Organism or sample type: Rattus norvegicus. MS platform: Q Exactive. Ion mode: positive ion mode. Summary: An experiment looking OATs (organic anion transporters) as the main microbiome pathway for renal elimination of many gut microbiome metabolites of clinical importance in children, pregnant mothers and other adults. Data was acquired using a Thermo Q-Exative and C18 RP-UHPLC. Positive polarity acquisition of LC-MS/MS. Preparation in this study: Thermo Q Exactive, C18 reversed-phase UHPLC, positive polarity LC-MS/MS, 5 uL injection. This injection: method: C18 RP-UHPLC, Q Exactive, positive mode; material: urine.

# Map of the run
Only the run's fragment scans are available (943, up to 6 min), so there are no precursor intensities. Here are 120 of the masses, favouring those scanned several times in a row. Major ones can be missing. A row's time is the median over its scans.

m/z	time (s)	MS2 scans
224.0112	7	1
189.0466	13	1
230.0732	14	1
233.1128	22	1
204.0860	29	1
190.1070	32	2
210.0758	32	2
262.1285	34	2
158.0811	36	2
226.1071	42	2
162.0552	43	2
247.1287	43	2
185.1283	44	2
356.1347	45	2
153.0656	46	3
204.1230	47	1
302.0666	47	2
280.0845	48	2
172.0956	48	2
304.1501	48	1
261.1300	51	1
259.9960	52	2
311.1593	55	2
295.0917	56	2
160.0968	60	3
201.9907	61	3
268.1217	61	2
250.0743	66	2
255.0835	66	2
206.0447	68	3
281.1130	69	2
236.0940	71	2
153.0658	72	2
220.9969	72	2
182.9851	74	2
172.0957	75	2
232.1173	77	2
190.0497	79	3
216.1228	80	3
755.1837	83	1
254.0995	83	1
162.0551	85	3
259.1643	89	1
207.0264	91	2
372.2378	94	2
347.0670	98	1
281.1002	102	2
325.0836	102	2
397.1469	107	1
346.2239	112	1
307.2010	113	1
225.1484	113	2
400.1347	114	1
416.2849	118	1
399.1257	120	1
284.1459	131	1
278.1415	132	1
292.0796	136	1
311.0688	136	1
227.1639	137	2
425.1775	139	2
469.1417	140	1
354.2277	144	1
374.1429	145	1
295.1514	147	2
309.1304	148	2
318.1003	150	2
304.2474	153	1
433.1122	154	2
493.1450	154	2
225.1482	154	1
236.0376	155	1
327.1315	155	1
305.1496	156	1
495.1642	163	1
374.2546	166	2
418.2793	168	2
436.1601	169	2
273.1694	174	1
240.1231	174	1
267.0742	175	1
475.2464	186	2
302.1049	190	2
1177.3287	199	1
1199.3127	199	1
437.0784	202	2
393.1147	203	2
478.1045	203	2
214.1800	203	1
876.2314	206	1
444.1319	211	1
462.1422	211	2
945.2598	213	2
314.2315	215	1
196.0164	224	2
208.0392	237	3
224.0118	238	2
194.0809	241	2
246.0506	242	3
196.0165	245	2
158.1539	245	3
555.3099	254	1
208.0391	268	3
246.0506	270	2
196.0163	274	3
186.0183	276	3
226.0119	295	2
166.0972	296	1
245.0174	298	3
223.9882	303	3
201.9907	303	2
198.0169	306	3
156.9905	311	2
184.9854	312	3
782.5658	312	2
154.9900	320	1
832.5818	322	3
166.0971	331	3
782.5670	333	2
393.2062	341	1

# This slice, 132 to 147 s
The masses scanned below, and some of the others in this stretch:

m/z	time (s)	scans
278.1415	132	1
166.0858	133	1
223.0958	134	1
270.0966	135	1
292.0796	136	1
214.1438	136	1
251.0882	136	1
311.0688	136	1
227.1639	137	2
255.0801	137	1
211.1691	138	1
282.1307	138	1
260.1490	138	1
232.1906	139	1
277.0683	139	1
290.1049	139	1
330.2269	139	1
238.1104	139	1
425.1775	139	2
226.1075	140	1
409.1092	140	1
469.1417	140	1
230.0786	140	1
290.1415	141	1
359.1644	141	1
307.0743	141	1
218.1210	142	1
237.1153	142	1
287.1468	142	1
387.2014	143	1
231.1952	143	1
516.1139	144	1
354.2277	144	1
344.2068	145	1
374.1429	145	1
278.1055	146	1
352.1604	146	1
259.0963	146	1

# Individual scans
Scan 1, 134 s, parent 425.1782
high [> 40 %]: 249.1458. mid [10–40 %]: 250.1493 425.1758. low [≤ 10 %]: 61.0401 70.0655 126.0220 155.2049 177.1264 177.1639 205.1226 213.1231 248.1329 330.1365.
Precursor loses C6H8O6 to 249.1458. Ion C19H30NaO9+, likely [M+Na]+ of C19H30O9; structure open. This ion alone may not settle the call. Confidence 0.85.

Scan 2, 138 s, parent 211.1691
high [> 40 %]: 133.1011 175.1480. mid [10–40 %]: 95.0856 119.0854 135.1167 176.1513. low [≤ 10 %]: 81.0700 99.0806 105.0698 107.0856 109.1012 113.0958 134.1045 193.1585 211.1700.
Ion C13H23O2+, likely [M+H]+ of C13H22O2; structure open. Confidence 0.92.

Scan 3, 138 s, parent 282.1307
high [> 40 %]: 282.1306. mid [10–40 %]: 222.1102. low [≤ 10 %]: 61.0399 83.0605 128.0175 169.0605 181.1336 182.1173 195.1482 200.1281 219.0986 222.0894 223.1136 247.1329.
Precursor loses C2H4O2 to 222.1102. Ion formula probably C12H21NNaO5+. Confidence 0.81.

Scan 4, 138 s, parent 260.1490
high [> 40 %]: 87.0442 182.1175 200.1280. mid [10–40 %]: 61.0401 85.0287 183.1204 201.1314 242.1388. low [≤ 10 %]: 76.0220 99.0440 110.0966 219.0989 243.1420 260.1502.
The ion is C12H22NO5+. Confidence 0.99.

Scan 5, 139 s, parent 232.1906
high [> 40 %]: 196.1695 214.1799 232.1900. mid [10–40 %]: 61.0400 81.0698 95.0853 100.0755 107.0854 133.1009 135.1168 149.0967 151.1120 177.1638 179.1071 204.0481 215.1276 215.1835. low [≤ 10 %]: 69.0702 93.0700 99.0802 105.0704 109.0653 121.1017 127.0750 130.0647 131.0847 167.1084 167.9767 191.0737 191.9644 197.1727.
The ion is C12H26NO3+. Confidence 0.92.

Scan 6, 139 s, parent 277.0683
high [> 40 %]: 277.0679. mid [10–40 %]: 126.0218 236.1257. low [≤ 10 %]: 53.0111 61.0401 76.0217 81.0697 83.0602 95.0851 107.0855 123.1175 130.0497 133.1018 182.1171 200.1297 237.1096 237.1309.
Small ions: 130.0497 C5H8NO3+, 107.0855 C8H11+, 95.0851 C7H11+, 83.0602 C4H7N2+, 81.0697 C6H9+.

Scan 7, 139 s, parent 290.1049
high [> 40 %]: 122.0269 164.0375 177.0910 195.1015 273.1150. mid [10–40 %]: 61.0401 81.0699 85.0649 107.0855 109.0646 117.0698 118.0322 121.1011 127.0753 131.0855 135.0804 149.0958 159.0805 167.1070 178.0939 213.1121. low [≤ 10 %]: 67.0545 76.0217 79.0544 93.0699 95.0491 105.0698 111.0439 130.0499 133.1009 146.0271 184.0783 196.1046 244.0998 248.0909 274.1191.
Ion formula probably C12H20NO5S+. Confidence 0.59.

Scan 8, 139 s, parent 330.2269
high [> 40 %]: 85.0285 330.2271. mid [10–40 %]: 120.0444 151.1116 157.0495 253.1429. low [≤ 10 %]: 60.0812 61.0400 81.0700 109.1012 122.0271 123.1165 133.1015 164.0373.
Fragments are those of a acylcarnitine. Mass fits CAR 10:1;O, C17H31NO5, as [M+H]+.

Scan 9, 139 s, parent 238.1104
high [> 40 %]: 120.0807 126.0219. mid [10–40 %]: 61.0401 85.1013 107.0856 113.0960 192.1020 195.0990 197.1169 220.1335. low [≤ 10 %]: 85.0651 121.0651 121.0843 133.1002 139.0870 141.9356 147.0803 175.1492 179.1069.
Ion C9H20NO4S+, likely [M+H]+ of C9H19NO4S; structure open. Confidence 0.98. Class: Fatty Acyls.
Chance of each structure for C9H19NO4S [M+H]+: 0.12 Tau-C7:0, CCCCCCC(=O)NCCS(=O)(=O)O (in silico) | 0.88 other

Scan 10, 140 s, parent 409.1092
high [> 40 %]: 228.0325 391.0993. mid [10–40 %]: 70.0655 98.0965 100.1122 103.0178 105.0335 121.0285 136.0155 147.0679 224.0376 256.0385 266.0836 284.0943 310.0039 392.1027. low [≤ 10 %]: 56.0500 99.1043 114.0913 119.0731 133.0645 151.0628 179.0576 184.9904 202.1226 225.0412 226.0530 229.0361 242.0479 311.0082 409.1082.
Ion C15H25N2O7S2+, likely [M+H]+ of C15H24N2O7S2; structure open. Confidence 0.99.

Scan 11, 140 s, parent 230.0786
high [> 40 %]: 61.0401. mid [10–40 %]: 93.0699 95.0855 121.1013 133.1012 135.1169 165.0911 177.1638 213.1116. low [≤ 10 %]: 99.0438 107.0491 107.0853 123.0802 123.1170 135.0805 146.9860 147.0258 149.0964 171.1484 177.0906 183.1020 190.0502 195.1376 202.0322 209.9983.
The ion is C11H13NNaO3+. This ion alone may not settle the call. Some main peaks are unassigned, so the spectrum may be mixed.

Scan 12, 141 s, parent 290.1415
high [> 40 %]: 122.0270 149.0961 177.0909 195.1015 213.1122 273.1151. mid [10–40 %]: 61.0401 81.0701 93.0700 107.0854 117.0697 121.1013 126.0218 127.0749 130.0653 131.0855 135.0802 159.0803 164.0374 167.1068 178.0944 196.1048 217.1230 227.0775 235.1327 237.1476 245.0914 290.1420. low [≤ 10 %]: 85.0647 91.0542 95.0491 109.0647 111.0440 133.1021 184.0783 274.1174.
The ion is best explained as C13H24NO4S+.

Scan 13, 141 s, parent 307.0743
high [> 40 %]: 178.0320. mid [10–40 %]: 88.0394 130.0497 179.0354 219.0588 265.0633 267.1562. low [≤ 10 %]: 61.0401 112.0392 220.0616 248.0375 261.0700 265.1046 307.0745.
Ion C14H15N2O4S+, likely [M+H]+ of C14H14N2O4S; structure open. Confidence 0.93.

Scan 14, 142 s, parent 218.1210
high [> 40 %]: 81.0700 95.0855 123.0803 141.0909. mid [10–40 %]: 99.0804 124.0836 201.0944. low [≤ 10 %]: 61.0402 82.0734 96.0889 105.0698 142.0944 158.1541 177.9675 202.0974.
Ion formula probably C10H20NO2S+. Confidence 0.68.

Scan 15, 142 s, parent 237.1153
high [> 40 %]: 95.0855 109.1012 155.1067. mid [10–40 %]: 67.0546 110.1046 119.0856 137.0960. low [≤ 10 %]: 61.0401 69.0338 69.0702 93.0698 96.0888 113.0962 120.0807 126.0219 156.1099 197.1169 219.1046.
Ion C10H21O4S+, likely [M+H]+ of C10H20O4S; structure open. Confidence 0.92. Class: Hydroxy acids and derivatives.
Chance of each structure for C10H20O4S [M+H]+: 0.07 C[S+]([O-])CCCCCCC(O)CC(=O)O (in silico) | 0.04 C[S+]([O-])CCCCCC(O)CCC(=O)O (in silico) | 0.89 other

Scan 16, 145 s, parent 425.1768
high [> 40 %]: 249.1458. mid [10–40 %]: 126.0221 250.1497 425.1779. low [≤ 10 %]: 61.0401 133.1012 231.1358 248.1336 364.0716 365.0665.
Precursor loses C6H8O6 to 249.1458. Ion formula probably C19H30NaO9+. This ion alone may not settle the call. Confidence 0.73.

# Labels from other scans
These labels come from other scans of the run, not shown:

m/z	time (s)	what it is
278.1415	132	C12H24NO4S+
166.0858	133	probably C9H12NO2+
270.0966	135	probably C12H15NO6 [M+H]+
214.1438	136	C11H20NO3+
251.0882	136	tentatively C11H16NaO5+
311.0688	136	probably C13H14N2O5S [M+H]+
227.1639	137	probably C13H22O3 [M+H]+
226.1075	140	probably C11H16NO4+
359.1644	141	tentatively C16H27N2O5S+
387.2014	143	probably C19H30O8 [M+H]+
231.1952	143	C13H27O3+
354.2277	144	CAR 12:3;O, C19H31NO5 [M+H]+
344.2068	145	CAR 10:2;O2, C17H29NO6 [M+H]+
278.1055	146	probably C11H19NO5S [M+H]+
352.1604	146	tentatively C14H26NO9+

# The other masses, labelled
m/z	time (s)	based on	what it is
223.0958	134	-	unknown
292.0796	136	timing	probably [M+Na]+ of the molecule that gives 270.0966 (C12H15NO6)
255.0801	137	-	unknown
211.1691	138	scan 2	probably C13H22O2 [M+H]+
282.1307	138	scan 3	tentatively C12H21NNaO5+
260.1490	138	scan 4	C12H22NO5+
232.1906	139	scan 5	C12H26NO3+
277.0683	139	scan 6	unknown
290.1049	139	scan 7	tentatively C12H20NO5S+
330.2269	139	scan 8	CAR 10:1;O, C17H31NO5 [M+H]+
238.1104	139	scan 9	probably C9H19NO4S [M+H]+
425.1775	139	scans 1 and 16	probably C19H30O9 [M+Na]+
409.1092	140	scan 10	probably C15H24N2O7S2 [M+H]+
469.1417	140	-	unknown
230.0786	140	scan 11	probably C11H13NNaO3+ (the spectrum may be mixed)
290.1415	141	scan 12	C13H24NO4S+
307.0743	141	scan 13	probably C14H14N2O4S [M+H]+
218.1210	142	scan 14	tentatively C10H20NO2S+
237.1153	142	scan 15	probably C10H20O4S [M+H]+
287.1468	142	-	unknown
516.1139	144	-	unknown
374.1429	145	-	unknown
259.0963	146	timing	probably [M+Na]+ of the molecule that gives 237.1153 (C10H20O4S)

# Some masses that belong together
- At 135 s, 2 masses probably come from one molecule, C12H15NO6: 270.0966 [M+H]+ and 292.0796 [M+Na]+.
- At 142 s, 2 masses probably come from one molecule, C10H20O4S: 237.1153 [M+H]+ and 259.0963 [M+Na]+.